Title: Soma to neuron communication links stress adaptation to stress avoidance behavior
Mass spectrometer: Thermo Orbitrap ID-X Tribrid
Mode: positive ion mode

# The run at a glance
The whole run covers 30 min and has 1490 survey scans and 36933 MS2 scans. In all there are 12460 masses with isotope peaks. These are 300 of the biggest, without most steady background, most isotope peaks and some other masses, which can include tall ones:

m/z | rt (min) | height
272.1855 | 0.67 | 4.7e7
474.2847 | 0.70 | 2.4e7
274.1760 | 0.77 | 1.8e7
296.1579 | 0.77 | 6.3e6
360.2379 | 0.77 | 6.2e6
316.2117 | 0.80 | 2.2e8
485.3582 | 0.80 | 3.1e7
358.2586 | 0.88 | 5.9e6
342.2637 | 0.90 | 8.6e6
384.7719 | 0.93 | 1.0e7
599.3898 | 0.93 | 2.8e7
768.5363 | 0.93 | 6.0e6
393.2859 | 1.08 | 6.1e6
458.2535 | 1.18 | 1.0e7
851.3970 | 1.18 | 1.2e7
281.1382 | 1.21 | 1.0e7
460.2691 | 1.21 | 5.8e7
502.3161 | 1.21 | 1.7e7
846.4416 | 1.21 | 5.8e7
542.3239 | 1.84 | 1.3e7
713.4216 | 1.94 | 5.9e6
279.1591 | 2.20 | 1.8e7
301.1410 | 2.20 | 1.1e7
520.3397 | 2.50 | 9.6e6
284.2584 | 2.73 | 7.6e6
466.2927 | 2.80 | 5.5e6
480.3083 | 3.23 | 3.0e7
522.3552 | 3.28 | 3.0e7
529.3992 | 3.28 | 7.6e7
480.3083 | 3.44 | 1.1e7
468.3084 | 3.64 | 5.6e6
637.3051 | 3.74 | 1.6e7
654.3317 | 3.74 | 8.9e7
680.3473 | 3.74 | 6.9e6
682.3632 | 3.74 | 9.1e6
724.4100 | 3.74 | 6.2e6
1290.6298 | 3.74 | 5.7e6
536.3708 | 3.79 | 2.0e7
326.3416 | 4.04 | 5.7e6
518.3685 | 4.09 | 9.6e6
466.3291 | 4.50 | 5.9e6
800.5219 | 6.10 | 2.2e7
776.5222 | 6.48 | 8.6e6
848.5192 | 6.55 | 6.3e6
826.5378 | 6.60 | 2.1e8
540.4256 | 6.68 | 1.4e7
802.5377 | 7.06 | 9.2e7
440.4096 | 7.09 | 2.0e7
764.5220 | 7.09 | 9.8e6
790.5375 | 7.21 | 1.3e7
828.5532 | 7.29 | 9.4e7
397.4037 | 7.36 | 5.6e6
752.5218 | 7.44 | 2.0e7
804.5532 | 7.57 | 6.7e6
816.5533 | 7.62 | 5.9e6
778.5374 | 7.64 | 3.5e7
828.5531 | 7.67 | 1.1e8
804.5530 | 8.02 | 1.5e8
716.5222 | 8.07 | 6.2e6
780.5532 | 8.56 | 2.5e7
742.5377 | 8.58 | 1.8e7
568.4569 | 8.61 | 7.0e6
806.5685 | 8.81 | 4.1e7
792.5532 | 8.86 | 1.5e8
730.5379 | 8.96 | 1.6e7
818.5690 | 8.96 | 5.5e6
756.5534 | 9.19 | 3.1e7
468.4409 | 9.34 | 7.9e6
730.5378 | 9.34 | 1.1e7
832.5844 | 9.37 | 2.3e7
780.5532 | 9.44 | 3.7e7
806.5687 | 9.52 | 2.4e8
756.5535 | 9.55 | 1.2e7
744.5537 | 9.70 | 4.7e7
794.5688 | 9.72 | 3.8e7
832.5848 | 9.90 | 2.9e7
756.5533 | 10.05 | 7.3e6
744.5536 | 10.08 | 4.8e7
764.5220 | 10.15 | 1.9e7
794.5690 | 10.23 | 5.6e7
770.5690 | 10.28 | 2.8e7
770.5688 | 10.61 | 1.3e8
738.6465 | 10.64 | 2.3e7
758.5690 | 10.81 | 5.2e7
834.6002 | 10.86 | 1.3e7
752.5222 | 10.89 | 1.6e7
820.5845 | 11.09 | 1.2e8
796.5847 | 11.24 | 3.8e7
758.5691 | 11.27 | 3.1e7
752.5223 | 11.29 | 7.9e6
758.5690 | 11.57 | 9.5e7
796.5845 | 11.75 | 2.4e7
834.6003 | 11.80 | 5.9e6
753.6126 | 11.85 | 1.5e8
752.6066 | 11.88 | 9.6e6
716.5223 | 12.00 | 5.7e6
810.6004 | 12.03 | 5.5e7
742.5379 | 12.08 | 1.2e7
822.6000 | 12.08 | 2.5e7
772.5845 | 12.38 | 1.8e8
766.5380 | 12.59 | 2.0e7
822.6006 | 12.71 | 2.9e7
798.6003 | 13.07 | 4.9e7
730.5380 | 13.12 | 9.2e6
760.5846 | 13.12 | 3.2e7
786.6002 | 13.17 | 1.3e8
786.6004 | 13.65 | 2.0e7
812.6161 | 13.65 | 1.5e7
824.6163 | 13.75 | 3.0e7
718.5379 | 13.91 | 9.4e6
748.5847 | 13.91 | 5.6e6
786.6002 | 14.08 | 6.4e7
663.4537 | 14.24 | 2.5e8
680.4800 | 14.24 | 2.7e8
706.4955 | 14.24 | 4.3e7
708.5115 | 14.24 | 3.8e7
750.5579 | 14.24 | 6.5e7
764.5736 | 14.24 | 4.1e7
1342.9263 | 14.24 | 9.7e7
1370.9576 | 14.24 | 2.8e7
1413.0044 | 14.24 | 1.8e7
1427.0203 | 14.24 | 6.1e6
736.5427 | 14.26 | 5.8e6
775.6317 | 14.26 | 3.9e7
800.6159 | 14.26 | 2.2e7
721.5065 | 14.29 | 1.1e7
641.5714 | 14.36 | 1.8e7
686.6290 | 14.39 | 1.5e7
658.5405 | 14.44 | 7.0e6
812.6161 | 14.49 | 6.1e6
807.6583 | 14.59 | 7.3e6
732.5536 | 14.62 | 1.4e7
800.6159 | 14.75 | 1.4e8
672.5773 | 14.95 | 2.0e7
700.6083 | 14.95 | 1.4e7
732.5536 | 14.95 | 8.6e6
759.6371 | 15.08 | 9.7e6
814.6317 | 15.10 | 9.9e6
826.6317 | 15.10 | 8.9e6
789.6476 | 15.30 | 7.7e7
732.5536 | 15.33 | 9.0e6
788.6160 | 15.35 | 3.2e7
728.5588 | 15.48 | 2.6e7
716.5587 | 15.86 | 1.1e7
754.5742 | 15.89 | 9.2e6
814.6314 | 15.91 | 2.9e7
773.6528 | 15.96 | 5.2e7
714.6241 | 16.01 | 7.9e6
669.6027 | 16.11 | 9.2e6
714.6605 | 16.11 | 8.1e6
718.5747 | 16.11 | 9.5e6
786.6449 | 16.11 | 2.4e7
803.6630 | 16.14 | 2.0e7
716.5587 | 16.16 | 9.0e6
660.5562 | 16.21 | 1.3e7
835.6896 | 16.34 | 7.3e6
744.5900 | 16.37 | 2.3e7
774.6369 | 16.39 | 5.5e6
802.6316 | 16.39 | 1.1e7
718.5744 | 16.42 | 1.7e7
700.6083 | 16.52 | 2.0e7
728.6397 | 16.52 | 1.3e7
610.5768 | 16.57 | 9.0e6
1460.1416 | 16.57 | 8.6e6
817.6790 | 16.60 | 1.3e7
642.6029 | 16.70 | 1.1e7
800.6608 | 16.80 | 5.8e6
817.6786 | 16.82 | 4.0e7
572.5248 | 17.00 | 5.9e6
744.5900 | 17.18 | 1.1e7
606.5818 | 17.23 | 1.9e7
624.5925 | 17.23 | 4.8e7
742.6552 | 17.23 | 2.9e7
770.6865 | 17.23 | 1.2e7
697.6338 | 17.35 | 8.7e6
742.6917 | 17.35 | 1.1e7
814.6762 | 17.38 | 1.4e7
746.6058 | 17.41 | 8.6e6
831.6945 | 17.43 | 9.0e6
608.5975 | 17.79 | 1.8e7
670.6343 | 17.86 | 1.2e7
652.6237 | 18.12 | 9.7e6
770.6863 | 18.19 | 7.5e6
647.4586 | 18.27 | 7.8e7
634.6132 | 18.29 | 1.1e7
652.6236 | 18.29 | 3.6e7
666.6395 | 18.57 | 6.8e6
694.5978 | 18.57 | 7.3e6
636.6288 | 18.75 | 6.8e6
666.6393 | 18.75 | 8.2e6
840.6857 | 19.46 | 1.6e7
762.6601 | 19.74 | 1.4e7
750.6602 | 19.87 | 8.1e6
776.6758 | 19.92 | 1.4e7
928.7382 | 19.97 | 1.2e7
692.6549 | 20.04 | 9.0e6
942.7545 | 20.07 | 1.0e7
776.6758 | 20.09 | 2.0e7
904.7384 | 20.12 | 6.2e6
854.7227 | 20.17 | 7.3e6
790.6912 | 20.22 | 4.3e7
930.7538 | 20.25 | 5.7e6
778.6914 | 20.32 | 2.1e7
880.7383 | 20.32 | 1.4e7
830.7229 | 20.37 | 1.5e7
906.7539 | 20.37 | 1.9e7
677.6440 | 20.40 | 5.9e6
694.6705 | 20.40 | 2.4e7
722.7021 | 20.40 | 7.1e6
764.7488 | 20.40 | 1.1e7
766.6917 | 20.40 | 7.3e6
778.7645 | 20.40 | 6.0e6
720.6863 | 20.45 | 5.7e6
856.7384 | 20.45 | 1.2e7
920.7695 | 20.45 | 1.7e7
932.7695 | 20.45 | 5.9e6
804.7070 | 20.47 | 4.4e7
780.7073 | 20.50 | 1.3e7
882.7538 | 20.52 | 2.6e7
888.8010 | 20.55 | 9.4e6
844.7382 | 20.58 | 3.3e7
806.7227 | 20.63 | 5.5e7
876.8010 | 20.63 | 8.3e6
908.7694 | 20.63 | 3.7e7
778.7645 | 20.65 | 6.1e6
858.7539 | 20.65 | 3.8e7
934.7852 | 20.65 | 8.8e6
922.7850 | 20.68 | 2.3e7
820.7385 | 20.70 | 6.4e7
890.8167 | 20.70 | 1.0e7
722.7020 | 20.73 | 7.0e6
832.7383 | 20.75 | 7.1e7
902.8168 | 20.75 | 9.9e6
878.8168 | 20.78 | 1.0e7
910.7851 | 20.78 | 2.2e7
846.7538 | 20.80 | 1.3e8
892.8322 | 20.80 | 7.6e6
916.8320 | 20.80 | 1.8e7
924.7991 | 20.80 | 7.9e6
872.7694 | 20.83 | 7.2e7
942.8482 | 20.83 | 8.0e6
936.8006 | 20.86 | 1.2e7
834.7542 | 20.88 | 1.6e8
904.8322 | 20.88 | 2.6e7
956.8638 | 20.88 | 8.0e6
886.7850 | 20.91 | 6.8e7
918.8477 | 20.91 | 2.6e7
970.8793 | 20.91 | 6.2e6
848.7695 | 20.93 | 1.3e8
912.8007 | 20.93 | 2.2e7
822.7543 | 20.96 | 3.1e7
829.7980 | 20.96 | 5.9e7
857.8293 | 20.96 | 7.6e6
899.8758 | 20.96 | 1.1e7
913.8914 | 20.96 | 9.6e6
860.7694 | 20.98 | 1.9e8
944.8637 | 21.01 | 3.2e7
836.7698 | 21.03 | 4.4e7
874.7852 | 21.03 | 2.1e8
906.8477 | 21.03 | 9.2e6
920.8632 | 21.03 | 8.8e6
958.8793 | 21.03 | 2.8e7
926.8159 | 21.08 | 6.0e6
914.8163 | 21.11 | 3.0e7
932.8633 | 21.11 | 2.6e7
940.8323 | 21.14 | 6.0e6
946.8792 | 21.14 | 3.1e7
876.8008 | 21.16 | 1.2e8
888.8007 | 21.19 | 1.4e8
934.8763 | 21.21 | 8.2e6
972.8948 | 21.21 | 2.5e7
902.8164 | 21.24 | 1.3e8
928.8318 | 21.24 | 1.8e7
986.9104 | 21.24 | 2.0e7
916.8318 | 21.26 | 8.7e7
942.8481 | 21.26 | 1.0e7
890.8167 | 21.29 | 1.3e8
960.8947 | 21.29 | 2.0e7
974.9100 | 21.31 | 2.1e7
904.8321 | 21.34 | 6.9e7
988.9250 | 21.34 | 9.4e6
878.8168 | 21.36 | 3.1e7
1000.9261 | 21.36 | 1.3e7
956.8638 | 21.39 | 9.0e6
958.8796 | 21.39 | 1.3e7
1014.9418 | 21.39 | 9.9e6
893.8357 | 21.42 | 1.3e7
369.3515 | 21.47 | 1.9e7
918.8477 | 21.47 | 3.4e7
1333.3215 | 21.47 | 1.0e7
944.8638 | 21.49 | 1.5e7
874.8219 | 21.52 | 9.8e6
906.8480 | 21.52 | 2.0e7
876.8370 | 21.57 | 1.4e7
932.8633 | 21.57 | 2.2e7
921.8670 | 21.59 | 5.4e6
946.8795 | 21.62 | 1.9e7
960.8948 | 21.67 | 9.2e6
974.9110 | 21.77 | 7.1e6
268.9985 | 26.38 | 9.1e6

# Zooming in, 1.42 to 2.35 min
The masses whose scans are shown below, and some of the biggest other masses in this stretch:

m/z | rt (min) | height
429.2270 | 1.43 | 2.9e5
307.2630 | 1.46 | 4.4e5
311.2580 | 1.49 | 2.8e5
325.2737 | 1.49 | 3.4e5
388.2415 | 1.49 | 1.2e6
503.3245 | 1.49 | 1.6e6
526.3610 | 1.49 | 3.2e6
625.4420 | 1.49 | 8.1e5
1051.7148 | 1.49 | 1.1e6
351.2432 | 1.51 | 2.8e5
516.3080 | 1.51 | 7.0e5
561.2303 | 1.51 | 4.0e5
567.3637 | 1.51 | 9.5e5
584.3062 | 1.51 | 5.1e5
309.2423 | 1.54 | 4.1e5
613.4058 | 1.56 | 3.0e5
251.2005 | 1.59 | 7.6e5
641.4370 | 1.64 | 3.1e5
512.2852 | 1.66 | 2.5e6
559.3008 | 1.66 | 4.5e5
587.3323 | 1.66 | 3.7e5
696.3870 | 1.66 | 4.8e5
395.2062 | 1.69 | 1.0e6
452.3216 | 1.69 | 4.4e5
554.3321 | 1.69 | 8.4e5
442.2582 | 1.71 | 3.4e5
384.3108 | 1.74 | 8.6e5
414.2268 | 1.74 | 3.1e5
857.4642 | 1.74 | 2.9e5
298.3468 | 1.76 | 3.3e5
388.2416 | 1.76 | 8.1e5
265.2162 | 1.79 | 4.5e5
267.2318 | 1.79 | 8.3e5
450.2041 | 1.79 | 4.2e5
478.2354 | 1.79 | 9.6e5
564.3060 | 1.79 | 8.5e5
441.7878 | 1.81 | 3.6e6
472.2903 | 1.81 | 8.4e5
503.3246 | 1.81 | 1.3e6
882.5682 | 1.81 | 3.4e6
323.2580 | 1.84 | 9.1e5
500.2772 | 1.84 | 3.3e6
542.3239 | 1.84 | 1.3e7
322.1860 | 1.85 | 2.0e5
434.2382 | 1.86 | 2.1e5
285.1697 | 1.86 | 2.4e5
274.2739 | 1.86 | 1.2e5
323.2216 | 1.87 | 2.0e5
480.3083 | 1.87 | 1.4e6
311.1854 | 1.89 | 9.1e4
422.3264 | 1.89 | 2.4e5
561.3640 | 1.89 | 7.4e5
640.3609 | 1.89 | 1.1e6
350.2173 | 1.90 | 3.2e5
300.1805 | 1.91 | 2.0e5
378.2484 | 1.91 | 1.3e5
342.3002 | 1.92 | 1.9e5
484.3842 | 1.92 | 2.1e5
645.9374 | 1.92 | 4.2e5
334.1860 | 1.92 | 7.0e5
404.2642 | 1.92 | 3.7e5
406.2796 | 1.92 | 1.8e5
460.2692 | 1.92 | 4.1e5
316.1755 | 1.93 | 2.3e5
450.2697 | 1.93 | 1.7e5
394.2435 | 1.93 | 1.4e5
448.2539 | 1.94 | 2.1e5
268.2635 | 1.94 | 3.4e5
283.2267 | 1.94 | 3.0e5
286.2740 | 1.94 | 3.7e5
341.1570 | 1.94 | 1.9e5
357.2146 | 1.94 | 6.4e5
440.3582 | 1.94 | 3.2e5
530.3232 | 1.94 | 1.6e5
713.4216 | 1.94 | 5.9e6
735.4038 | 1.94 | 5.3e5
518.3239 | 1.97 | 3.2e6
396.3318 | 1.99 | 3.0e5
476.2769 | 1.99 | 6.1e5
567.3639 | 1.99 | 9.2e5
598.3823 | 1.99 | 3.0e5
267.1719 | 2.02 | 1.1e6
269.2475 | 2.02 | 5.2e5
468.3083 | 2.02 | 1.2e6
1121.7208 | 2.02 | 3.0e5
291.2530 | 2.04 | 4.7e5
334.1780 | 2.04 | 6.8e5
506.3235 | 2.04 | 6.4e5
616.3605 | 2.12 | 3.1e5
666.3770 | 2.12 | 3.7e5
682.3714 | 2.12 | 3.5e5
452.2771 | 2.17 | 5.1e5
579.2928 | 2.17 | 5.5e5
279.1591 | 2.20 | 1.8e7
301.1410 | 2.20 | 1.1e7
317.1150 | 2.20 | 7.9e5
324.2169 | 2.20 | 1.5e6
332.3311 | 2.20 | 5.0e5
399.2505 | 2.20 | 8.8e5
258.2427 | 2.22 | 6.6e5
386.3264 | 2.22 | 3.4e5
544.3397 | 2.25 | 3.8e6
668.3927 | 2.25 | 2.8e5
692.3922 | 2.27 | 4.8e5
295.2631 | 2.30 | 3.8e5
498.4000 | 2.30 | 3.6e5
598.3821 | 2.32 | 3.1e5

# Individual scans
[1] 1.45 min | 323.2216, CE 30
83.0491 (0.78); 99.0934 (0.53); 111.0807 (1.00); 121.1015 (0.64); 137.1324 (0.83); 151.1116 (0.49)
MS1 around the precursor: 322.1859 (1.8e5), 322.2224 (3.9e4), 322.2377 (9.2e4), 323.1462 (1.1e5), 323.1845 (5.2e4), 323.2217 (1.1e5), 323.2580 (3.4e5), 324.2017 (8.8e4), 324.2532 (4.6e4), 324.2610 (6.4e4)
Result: Tentative composition C19H31O4+. The spectrum may be mixed.
Ranked candidates for C19H30O4 [M+H]+: CC1(C)CC(OC(=O)C2CCC3(C)OC3C2(C)C)C2(C)OC2C1, p=0.10; CC1C2OC2(C)CCC1(C)C(=O)OC1CC(C)(C)CC2OC12C, p=0.06; not listed, p=0.84
Assigned peaks: 151.1116 C10H15O+; 137.1324 C10H17+; 121.1015 C9H13+; 111.0807 C7H11O+; 83.0491 C5H7O+

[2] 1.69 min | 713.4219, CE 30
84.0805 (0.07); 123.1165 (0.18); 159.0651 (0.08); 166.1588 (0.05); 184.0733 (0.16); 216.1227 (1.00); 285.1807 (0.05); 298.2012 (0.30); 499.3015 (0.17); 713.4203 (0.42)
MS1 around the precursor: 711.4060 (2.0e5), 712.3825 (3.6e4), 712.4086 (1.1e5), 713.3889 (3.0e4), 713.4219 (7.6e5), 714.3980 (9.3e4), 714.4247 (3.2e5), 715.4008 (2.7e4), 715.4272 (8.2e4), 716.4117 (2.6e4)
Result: Tentative composition C36H61N2O12+.
Assigned peaks: 713.4203 C36H61N2O12+ precursor; 499.3015 C25H43N2O8+; 298.2012 C16H28NO4+; 285.1807 C14H25N2O4+; 216.1227 C10H18NO4+; 166.1588 C11H20N+; 159.0651 C7H11O4+; 123.1165 C9H15+; 84.0805 C5H10N+

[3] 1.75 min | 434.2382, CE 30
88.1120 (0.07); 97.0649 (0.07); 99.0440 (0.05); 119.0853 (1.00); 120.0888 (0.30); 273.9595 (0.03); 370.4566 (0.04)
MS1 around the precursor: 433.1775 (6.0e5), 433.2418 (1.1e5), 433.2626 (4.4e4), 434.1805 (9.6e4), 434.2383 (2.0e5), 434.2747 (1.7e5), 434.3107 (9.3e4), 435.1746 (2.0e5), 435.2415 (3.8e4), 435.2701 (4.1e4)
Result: By mass alone: 119.0853 C9H11+, 97.0649 C6H9O+, 88.1120 C5H14N+. No confident formula. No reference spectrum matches. The spectrum may be mixed.

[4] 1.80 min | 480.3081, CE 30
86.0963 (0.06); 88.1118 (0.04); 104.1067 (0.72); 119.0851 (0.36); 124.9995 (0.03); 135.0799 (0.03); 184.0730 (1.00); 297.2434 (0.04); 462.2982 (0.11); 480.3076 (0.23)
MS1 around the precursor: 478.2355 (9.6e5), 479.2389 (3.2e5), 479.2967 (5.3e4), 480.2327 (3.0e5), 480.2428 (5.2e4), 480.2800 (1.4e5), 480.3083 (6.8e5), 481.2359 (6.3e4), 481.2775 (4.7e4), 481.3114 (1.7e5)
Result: Fragments are those of a lysophosphatidylcholine. Mass fits LPC 15:1, C23H46NO7P, as [M+H]+.
Assigned peaks: 480.3076 C23H47NO7P+ precursor; 462.2982 C23H45NO6P+; 184.0730 C5H15NO4P+; 119.0851 C9H11+; 104.1067 C5H14NO+; 86.0963 C5H12N+

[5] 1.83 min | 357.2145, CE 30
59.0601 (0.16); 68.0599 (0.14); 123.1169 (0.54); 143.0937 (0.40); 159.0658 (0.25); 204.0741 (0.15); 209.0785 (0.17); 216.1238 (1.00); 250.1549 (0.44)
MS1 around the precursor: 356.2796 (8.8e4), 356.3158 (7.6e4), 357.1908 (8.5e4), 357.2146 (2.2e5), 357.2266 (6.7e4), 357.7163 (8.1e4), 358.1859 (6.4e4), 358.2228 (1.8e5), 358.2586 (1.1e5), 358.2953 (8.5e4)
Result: By mass alone: 123.1169 C9H15+, 59.0601 C2H7N2+. No confident formula. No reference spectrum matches. The spectrum may be mixed.

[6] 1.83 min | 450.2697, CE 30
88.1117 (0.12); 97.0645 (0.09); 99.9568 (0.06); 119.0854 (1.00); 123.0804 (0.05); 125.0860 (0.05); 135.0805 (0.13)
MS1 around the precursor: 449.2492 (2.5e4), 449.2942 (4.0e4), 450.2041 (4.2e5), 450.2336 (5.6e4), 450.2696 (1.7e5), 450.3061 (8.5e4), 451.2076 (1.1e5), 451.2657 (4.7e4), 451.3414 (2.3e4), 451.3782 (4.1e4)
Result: Ranked ion formulas (unconfirmed): C21H40NO9+, score 0.88. Under C21H40NO9+: fragment formulas: 135.0805 C9H11O+, 123.0804 C8H11O+, 119.0854 C9H11+, 97.0645 C6H9O+. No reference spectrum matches. The spectrum may be mixed.

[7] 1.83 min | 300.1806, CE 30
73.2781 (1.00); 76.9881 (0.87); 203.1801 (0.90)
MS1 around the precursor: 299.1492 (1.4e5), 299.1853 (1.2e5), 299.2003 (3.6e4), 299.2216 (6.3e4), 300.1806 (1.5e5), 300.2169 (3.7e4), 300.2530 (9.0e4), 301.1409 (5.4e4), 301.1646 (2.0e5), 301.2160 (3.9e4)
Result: Tentative composition C15H26NO5+. This scan alone may not settle the call. Much of the strong signal is not assigned to this ion. The spectrum may be mixed.

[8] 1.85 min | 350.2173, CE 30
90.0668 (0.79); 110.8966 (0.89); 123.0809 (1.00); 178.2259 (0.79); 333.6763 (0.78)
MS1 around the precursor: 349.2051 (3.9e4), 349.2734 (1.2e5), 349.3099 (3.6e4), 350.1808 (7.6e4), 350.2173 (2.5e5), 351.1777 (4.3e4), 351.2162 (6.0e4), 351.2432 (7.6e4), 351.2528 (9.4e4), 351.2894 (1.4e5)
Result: The ion is C16H32NO7+. This scan alone may not settle the call.

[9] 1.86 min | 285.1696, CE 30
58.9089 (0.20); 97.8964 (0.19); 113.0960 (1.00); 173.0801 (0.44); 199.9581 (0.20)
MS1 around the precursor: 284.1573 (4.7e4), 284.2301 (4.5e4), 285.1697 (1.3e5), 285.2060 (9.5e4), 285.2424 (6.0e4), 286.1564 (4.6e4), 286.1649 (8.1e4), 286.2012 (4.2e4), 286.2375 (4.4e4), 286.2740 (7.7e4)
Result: Tentative composition C15H25O5+. The spectrum may be mixed.
Ranked candidates for C15H24O5 [M+H]+: CC1CC(COC(=O)OCC2CCC3OC3C2)CCO1, p=0.05; O=C(OCC1CCCC(O)C1)OCC1CCC2OC2C1, p=0.05; CC1CCC(COC(=O)OCC2CCC3OC3C2)CO1, p=0.04; Dihydroartemisinin, CC1CCC2C(C)C(O)OC3OC4(C)CCC1C32OO4, p=0.04; O=C(OCC1CCC(O)CC1)OCC1CCC2OC2C1, p=0.04; not listed, p=0.78
Assigned peaks: 173.0801 C8H13O4+; 113.0960 C7H13O+

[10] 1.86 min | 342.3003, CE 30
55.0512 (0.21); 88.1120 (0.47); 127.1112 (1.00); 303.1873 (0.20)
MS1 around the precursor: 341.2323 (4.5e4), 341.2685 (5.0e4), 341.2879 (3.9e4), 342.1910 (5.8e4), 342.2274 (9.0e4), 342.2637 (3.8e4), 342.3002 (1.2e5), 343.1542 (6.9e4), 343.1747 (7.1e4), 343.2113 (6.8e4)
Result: The ion is C20H40NO3+.
Assigned peaks: 127.1112 C8H15O+; 88.1120 C5H14N+

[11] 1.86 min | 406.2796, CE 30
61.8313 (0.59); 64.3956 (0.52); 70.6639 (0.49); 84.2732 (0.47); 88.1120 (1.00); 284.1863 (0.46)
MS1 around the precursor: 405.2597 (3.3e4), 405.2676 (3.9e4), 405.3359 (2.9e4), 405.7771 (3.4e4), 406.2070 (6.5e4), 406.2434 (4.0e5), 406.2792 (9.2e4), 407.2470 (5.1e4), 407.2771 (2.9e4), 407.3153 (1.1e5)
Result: Tentative composition C20H40NO7+. This ion alone may not settle the call. Much of the strong signal is not assigned to this ion. The spectrum may be mixed.

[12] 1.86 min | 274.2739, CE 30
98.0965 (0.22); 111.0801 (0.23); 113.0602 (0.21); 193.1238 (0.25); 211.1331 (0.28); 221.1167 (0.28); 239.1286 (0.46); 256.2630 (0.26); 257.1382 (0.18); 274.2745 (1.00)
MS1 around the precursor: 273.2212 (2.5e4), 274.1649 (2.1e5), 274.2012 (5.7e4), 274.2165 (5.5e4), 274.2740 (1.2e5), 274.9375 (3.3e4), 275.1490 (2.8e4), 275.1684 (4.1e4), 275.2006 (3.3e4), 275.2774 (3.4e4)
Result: Tentative composition C16H36NO2+. The spectrum may be mixed.

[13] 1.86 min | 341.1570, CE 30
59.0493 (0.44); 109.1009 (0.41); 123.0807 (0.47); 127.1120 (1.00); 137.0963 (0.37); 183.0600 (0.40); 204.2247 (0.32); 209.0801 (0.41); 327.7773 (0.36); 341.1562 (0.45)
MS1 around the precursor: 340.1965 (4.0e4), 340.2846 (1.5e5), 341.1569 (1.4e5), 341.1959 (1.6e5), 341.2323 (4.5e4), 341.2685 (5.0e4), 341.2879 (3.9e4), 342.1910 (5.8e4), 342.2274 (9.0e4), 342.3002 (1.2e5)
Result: Tentative composition C15H26NaO7+. The call may need more than this one scan. The spectrum may be mixed.
Assigned peaks: 341.1562 C15H26NaO7+ precursor; 137.0963 C9H13O+; 127.1120 C8H15O+; 123.0807 C8H11O+; 109.1009 C8H13+; 59.0493 C3H7O+

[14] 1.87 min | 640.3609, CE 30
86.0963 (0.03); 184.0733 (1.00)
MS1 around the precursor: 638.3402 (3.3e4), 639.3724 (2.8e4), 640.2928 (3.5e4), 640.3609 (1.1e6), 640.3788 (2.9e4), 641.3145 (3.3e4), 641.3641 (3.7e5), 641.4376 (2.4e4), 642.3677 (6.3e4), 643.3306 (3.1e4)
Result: Tentative composition C33H55NO9P+.
Assigned peaks: 184.0733 C5H15NO4P+

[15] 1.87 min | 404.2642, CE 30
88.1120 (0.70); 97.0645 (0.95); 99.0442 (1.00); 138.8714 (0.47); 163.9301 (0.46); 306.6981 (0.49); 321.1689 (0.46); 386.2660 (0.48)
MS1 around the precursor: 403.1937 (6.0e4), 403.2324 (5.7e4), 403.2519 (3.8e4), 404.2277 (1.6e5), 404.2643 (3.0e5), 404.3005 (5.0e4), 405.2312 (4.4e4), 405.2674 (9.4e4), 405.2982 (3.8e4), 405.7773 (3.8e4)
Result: Tentative composition C20H38NO7+. This scan alone may not settle the call.
Assigned peaks: 99.0442 C5H7O2+; 97.0645 C6H9O+; 88.1120 C5H14N+

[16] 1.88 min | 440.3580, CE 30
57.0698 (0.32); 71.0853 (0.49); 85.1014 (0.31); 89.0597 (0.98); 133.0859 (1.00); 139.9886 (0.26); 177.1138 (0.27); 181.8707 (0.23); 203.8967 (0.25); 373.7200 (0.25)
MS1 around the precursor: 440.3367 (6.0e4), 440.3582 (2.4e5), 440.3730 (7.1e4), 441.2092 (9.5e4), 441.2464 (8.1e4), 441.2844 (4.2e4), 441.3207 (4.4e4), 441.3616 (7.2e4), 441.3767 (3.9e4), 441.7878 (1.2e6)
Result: The ion is C22H50NO7+. Likely class: Organooxygen compounds.
Assigned peaks: 177.1138 C11H15NO+•; 133.0859 C6H13O3+; 89.0597 C4H9O2+; 85.1014 C6H13+; 71.0853 C5H11+; 57.0698 C4H9+

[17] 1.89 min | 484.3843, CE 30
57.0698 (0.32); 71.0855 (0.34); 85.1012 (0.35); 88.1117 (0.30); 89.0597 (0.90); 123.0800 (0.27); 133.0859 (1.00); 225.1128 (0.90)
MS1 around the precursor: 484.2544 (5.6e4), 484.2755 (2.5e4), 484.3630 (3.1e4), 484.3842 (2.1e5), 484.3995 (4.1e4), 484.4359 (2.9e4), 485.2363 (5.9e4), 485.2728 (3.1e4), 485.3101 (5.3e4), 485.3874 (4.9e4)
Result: The ion is C24H54NO8+. Likely class: Organooxygen compounds.
Assigned peaks: 225.1128 C12H17O4+; 133.0859 C6H13O3+; 123.0800 C8H11O+; 89.0597 C4H9O2+; 85.1012 C6H13+; 71.0855 C5H11+; 57.0698 C4H9+

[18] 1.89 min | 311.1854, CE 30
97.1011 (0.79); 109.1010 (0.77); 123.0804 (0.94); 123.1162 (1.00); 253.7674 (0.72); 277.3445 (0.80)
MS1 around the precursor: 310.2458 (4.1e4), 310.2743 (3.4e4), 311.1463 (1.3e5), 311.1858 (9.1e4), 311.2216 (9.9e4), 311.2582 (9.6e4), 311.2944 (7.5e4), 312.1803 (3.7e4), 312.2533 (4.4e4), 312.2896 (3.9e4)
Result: Tentative composition C17H27O5+. The call may need more than this one scan. The spectrum may be mixed.
Assigned peaks: 123.1162 C9H15+; 123.0804 C8H11O+; 109.1010 C8H13+; 97.1011 C7H13+

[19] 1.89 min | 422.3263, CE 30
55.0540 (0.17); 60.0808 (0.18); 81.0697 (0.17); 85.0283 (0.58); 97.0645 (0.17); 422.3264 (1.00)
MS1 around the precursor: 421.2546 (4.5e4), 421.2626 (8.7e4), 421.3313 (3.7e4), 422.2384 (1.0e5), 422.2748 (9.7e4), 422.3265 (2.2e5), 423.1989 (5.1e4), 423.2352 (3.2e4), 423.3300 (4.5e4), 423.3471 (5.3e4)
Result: The ion is C25H44NO4+. Likely class: Fatty Acyls.
Assigned peaks: 422.3264 C25H44NO4+ precursor; 97.0645 C6H9O+; 85.0283 C4H5O2+; 81.0697 C6H9+; 60.0808 C3H10N+; 55.0540 C4H7+

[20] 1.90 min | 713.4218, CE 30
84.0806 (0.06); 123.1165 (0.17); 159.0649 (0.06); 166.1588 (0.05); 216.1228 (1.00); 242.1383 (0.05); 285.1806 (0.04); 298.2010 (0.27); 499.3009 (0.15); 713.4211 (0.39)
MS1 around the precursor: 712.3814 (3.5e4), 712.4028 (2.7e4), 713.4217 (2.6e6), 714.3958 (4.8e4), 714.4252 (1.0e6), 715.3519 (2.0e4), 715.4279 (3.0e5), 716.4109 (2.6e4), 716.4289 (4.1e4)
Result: Ranked ion formulas (unconfirmed): C36H61N2O12+, score 0.59. Under C36H61N2O12+: assigned ions: 499.3009 C25H43N2O8+, 298.2010 C16H28NO4+, 285.1806 C14H25N2O4+, 242.1383 C12H20NO4+, 216.1228 C10H18NO4+, 166.1588 C11H20N+, 159.0649 C7H11O4+, 123.1165 C9H15+, 84.0806 C5H10N+. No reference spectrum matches.

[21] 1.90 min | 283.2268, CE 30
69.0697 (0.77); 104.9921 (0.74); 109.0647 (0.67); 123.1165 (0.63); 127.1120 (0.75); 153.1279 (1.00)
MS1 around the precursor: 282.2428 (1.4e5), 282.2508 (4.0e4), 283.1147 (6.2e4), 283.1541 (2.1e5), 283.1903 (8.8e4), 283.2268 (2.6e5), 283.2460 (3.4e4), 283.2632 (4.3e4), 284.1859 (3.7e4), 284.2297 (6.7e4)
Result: Tentative composition C17H31O3+. The spectrum may be mixed.
Ranked candidates for C17H30O3 [M+H]+: (4,6,8-trimethyl-3-oxoundec-6-en-5-yl) propanoate, CCCC(C)C=C(C)C(OC(=O)CC)C(C)C(=O)CC, p=0.16; 7-hydroxy-4,6,8,10-tetramethyltridec-8-ene-3,5-dione, CCCC(C)C=C(C)C(O)C(C)C(=O)C(C)C(=O)CC, p=0.06; not listed, p=0.78
Assigned peaks: 153.1279 C10H17O+; 127.1120 C8H15O+; 123.1165 C9H15+; 109.0647 C7H9O+; 69.0697 C5H9+

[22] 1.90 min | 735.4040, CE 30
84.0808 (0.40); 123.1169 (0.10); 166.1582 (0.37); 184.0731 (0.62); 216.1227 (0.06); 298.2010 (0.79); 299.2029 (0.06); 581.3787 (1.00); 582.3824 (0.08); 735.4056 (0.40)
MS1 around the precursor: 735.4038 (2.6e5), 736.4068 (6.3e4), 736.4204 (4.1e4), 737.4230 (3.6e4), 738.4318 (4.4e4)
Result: By mass alone: 123.1169 C9H15+, 84.0808 C5H10N+. No confident formula. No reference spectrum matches.

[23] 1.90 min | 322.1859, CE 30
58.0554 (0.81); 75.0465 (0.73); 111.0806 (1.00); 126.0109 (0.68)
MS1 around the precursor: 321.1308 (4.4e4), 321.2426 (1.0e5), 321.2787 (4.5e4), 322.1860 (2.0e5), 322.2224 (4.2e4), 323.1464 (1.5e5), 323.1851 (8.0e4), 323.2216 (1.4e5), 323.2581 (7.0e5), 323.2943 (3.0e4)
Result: Tentative composition C14H28NO7+. This scan alone may not settle the call.

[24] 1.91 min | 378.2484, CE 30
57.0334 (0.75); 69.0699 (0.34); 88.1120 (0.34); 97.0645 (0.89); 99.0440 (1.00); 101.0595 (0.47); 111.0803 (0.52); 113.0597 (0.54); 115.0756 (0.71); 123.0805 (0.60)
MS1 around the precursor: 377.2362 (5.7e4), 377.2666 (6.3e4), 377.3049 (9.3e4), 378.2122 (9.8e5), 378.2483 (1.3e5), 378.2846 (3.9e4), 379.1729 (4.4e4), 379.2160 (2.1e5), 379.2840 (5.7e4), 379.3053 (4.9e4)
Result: The ion is C18H36NO7+.
Assigned peaks: 123.0805 C8H11O+; 115.0756 C6H11O2+; 113.0597 C6H9O2+; 111.0803 C7H11O+; 101.0595 C5H9O2+; 99.0440 C5H7O2+; 97.0645 C6H9O+; 69.0699 C5H9+; 57.0334 C3H5O+

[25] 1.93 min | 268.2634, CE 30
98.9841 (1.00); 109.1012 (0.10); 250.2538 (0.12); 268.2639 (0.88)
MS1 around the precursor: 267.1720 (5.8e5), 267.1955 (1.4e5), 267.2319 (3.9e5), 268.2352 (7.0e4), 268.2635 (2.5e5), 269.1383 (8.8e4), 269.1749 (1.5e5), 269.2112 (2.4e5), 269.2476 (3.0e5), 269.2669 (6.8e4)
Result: Tentative composition C17H34NO+. This scan alone may not settle the call.

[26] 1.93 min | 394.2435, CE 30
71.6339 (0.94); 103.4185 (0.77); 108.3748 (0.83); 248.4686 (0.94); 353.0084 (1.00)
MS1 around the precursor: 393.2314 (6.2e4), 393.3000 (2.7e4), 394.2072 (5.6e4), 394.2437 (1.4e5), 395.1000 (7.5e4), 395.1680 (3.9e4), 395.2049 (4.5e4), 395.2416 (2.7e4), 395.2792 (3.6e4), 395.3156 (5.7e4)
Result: Tentative composition C18H36NO8+. This ion alone may not settle the call. Much of the strong signal is not assigned to this ion. The spectrum may be mixed.

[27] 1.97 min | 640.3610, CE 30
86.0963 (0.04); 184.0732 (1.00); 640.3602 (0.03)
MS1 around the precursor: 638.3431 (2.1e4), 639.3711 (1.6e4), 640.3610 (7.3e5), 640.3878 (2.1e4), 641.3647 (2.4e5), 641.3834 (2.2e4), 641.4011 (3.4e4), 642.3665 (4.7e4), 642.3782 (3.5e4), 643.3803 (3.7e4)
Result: Tentative composition C33H55NO9P+.
Assigned peaks: 640.3602 C33H55NO9P+ precursor; 184.0732 C5H15NO4P+

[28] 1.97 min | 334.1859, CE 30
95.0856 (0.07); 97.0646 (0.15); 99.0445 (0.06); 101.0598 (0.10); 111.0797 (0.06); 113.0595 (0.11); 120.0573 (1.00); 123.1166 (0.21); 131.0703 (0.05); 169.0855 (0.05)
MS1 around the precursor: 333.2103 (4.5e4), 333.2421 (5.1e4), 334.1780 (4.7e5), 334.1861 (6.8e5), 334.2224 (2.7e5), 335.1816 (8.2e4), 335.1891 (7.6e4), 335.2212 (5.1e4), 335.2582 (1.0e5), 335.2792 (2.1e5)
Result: Ion C15H28NO7+, likely [M+NH4]+ of C15H24O7; structure open. This scan alone may not settle the call. The spectrum may be mixed.
Ranked candidates for C15H24O7 [M+NH4]+: CC1(C)OCC(C2OC(C)(C)OC2C2OC(C)(C)OC2=O)O1, p=0.10; not listed, p=0.90
Assigned peaks: 169.0855 C9H13O3+; 131.0703 C6H11O3+; 123.1166 C9H15+; 120.0573 C8H8O+•; 113.0595 C6H9O2+; 111.0797 C7H11O+; 101.0598 C5H9O2+; 99.0445 C5H7O2+; 97.0646 C6H9O+; 95.0856 C7H11+

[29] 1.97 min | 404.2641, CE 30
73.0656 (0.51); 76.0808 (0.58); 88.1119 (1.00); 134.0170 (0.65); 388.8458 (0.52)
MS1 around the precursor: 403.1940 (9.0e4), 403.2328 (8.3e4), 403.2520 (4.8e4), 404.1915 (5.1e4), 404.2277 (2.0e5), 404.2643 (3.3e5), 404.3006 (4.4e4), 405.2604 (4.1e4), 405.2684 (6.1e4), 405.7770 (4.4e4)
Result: Tentative composition C20H38NO7+. This scan alone may not settle the call. Much of the strong signal is not assigned to this ion. The spectrum may be mixed.

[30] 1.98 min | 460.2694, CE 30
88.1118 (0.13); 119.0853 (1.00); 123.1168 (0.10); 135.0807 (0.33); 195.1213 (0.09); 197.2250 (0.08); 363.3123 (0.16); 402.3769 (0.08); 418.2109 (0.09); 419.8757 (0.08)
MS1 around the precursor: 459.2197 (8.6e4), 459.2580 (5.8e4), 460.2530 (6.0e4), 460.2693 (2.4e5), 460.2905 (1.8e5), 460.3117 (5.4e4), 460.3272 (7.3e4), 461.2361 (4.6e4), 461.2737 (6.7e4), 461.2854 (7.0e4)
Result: Tentative composition C26H38NO6+. This scan alone may not settle the call. The spectrum may be mixed.
Assigned peaks: 135.0807 C9H11O+; 123.1168 C9H15+; 119.0853 C9H11+

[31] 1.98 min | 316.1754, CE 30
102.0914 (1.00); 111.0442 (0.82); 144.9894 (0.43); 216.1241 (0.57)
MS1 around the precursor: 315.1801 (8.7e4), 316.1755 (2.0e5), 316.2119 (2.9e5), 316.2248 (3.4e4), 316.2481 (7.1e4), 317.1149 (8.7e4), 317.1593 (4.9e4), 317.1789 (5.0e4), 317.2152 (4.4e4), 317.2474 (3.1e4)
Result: The ion is C15H26NO6+. This scan alone may not settle the call. The spectrum may be mixed.
Assigned peaks: 111.0442 C6H7O2+; 102.0914 C5H12NO+

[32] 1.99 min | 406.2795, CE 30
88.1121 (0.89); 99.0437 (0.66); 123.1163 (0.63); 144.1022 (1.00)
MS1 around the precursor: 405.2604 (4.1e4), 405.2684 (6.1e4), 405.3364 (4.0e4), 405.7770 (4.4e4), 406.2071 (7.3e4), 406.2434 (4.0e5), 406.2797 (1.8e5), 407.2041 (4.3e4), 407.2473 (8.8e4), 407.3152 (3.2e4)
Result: Tentative composition C20H40NO7+. This ion alone may not settle the call. The spectrum may be mixed.
Assigned peaks: 144.1022 C7H14NO2+; 123.1163 C9H15+; 99.0437 C5H7O2+; 88.1121 C5H14N+

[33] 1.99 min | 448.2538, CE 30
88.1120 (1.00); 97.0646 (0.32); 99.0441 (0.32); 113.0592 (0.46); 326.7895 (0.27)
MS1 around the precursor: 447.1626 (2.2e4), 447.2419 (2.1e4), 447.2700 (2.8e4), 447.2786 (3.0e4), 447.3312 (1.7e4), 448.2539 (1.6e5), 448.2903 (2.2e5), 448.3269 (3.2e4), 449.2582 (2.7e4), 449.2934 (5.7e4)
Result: The ion is C21H38NO9+. This scan alone may not settle the call. The spectrum may be mixed.
Assigned peaks: 113.0592 C6H9O2+; 99.0441 C5H7O2+; 97.0646 C6H9O+; 88.1120 C5H14N+

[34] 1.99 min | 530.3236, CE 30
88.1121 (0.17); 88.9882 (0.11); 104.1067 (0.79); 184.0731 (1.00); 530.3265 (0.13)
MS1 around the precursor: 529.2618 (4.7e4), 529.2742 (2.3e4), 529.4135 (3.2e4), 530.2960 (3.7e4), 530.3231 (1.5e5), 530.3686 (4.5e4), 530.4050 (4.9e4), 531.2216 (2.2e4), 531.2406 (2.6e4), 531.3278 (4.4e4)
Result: Ion C27H49NO7P+, likely [M+H]+ of C27H48NO7P; structure open. Likely class: Glycerophospholipids. This scan alone may not settle the call.
Assigned peaks: 530.3265 C27H49NO7P+ precursor; 184.0731 C5H15NO4P+; 104.1067 C5H14NO+; 88.1121 C5H14N+

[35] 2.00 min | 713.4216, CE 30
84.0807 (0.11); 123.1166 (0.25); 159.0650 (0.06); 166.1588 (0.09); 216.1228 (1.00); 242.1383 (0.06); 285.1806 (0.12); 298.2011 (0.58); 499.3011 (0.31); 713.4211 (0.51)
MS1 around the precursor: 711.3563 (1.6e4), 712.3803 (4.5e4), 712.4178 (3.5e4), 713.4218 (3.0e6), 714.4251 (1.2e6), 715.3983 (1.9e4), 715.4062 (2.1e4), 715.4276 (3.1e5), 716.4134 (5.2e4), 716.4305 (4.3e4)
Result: Tentative composition C36H61N2O12+.
Assigned peaks: 713.4211 C36H61N2O12+ precursor; 499.3011 C25H43N2O8+; 298.2011 C16H28NO4+; 285.1806 C14H25N2O4+; 242.1383 C12H20NO4+; 216.1228 C10H18NO4+; 166.1588 C11H20N+; 159.0650 C7H11O4+; 123.1166 C9H15+; 84.0807 C5H10N+

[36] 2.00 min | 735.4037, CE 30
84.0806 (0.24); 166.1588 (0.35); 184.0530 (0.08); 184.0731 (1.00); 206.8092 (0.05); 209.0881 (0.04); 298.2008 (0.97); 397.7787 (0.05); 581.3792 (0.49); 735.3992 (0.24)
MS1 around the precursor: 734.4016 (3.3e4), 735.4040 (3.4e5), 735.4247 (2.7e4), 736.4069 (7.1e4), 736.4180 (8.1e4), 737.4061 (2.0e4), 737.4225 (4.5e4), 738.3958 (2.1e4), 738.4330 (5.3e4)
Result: By mass alone: 166.1588 C11H20N+, 84.0806 C5H10N+. No confident formula. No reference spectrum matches.

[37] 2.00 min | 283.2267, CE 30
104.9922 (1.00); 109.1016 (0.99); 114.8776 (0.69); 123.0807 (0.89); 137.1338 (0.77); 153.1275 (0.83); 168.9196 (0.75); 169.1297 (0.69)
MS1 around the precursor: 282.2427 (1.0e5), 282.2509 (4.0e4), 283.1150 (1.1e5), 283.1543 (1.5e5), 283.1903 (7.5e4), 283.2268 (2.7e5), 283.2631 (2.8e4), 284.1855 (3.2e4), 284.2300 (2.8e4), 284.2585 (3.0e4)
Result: Tentative composition C17H31O3+. This scan alone may not settle the call. The spectrum may be mixed.

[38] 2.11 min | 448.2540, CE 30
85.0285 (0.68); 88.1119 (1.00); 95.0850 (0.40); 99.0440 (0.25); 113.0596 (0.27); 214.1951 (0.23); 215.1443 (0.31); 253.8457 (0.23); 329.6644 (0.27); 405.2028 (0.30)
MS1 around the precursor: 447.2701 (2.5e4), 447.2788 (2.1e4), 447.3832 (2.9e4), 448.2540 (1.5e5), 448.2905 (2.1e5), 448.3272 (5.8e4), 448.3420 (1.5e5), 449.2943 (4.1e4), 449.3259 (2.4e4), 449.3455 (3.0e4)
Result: The ion is C21H38NO9+. This scan alone may not settle the call. The spectrum may be mixed.
Assigned peaks: 113.0596 C6H9O2+; 99.0440 C5H7O2+; 95.0850 C7H11+; 88.1119 C5H14N+; 85.0285 C4H5O2+

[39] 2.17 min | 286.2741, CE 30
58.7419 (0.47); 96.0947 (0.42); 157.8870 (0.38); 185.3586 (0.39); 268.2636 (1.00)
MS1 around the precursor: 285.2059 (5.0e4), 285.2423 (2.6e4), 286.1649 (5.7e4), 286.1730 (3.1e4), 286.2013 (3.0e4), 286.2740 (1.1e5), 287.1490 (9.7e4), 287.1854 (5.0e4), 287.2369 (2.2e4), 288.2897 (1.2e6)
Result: The ion is C17H36NO2+. The spectrum may be mixed.

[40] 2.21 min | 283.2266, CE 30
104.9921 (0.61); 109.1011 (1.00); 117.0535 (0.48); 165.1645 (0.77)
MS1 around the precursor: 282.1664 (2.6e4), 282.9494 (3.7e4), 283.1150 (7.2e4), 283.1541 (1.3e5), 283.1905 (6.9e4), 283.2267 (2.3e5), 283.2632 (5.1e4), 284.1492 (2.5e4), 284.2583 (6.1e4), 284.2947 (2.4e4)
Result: The ion is C17H31O3+. This scan alone may not settle the call. The spectrum may be mixed.
Ranked candidates for C17H30O3 [M+H]+: [(4E)-5,9-dimethyldeca-4,8-dienyl] 2-methylpropyl carbonate, CC(C)=CCCC(C)=CCCCOC(=O)OCC(C)C, p=0.16; CC=CCCC(C)=CCCC(C)OC(=O)OCC(C)C, p=0.05; not listed, p=0.79
Assigned peaks: 165.1645 C12H21+; 117.0535 C5H9O3+; 109.1011 C8H13+

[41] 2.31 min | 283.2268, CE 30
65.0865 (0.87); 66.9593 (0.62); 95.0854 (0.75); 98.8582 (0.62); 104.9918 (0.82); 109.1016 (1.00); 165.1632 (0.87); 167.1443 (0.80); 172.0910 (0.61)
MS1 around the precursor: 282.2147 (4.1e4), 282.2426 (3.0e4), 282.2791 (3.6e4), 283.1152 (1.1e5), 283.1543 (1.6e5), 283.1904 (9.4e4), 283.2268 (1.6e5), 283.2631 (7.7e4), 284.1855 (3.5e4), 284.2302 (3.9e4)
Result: Tentative composition C17H31O3+. This scan alone may not settle the call. Much of the strong signal is not assigned to this ion. The spectrum may be mixed.

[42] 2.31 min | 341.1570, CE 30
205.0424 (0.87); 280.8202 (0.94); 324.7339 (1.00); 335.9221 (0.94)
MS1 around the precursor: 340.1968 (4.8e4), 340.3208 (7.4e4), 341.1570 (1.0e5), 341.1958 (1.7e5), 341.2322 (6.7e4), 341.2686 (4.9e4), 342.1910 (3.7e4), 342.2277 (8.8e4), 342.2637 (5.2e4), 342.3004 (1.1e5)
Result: Tentative composition C15H26NaO7+. This ion alone may not settle the call. Much of the strong signal is not assigned to this ion. The spectrum may be mixed.

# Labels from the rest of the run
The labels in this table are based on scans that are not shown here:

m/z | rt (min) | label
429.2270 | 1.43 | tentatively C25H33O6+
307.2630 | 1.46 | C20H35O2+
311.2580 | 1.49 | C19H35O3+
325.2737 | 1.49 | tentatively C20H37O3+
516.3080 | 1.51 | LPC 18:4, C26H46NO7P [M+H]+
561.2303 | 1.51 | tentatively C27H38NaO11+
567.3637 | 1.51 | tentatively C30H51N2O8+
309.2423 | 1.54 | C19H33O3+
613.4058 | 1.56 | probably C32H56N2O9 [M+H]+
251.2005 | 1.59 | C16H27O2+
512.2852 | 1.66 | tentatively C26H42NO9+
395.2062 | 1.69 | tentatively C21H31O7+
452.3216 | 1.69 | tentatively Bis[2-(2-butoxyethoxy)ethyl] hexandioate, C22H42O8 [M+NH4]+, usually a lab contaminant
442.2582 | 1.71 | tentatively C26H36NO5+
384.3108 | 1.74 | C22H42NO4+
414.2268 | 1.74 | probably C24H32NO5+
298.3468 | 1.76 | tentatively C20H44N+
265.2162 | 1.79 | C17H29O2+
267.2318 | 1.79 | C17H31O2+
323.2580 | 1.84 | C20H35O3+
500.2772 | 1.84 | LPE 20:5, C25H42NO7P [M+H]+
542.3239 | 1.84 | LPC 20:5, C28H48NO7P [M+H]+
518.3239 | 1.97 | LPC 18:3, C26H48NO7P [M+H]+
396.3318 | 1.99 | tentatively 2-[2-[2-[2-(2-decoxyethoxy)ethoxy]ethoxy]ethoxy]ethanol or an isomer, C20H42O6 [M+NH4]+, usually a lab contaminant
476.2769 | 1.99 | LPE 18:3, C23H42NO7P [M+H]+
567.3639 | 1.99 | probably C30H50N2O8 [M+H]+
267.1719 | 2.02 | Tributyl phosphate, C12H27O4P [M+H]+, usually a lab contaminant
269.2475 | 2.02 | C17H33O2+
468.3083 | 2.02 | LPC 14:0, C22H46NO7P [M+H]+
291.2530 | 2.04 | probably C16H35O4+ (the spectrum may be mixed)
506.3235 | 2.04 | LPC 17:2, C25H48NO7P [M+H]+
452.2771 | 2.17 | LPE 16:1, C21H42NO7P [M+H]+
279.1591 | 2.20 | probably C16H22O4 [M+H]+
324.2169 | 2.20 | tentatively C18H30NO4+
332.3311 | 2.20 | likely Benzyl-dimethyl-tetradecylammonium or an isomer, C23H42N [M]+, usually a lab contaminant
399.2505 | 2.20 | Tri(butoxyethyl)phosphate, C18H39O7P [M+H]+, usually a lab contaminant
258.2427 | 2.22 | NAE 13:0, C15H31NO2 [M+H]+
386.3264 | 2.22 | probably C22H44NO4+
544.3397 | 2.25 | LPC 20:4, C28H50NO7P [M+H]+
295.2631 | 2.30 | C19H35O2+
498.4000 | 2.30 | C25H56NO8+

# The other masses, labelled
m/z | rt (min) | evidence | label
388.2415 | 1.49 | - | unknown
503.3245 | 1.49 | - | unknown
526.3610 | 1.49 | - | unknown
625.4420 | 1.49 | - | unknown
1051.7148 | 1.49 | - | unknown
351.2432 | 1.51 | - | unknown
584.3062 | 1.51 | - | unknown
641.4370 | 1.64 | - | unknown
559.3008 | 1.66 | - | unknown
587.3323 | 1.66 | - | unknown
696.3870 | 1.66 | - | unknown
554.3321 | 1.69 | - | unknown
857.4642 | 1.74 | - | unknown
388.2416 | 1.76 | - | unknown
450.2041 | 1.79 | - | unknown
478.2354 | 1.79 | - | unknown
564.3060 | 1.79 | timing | probably [M+Na]+ of the molecule that gives 542.3239 (LPC 20:5)
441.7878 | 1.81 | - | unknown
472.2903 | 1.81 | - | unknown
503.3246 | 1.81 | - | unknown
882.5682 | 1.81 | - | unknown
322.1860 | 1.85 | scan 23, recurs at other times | tentatively C14H28NO7+ (perhaps background, or a peak's tail)
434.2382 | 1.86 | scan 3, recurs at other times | unknown (perhaps background, or a peak's tail)
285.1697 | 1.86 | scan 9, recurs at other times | tentatively C15H25O5+ (the spectrum may be mixed) (perhaps background, or a peak's tail)
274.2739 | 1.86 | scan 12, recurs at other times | tentatively C16H36NO2+ (the spectrum may be mixed) (perhaps background, or a peak's tail)
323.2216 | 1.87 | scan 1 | tentatively C19H31O4+ (the spectrum may be mixed)
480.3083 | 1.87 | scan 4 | LPC 15:1, C23H46NO7P [M+H]+
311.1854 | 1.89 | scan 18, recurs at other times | tentatively C17H27O5+ (the spectrum may be mixed) (perhaps background, or a peak's tail)
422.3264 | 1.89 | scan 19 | C25H44NO4+
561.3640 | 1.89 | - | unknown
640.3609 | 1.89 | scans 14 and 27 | tentatively C33H55NO9P+
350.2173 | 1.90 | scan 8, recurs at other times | probably C16H32NO7+ (perhaps background, or a peak's tail)
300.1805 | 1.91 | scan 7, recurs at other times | tentatively C15H26NO5+ (the spectrum may be mixed) (perhaps background, or a peak's tail)
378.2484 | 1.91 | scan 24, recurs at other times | C18H36NO7+ (perhaps background, or a peak's tail)
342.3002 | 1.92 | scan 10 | C20H40NO3+
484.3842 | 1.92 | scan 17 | C24H54NO8+
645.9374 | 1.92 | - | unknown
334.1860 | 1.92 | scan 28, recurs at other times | probably C15H24O7 [M+NH4]+ (the spectrum may be mixed) (perhaps background, or a peak's tail)
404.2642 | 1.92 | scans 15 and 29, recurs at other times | tentatively C20H38NO7+ (perhaps background, or a peak's tail)
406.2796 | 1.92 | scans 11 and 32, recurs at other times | tentatively C20H40NO7+ (the spectrum may be mixed) (perhaps background, or a peak's tail)
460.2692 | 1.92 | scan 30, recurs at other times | tentatively C26H38NO6+ (the spectrum may be mixed) (perhaps background, or a peak's tail)
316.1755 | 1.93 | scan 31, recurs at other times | probably C15H26NO6+ (the spectrum may be mixed) (perhaps background, or a peak's tail)
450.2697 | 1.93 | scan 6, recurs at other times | unknown (perhaps background, or a peak's tail)
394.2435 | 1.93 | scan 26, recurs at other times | tentatively C18H36NO8+ (the spectrum may be mixed) (perhaps background, or a peak's tail)
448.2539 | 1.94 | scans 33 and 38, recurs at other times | probably C21H38NO9+ (the spectrum may be mixed) (perhaps background, or a peak's tail)
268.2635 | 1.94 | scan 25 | tentatively C17H34NO+
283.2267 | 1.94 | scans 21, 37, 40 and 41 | tentatively C17H31O3+ (the spectrum may be mixed)
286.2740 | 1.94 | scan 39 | probably C17H36NO2+ (the spectrum may be mixed)
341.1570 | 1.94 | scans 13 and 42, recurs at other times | tentatively C15H26NaO7+ (the spectrum may be mixed) (perhaps background, or a peak's tail)
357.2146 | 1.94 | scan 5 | unknown
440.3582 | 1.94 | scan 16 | C22H50NO7+
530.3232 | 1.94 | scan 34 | probably C27H48NO7P [M+H]+
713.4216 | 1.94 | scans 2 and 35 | tentatively C36H61N2O12+
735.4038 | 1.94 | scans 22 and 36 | unknown
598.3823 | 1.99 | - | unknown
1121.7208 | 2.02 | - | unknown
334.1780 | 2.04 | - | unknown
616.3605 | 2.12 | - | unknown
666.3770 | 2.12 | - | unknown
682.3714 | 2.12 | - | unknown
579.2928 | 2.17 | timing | probably [2M+Na]+ of the molecule that gives 279.1591 (C16H22O4)
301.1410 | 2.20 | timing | probably [M+Na]+ of the molecule that gives 279.1591 (C16H22O4)
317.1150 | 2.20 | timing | probably [M+K]+ of the molecule that gives 279.1591 (C16H22O4)
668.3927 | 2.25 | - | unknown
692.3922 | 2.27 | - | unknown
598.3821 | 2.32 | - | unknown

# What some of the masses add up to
- At 1.84 min, 2 masses probably come from one molecule, LPC 20:5 (C28H48NO7P): 542.3239 [M+H]+ and 564.3060 [M+Na]+.
- At 2.20 min, 4 masses probably come from one molecule, C16H22O4: 279.1591 [M+H]+, 301.1410 [M+Na]+, 317.1150 [M+K]+ and 579.2928 [2M+Na]+.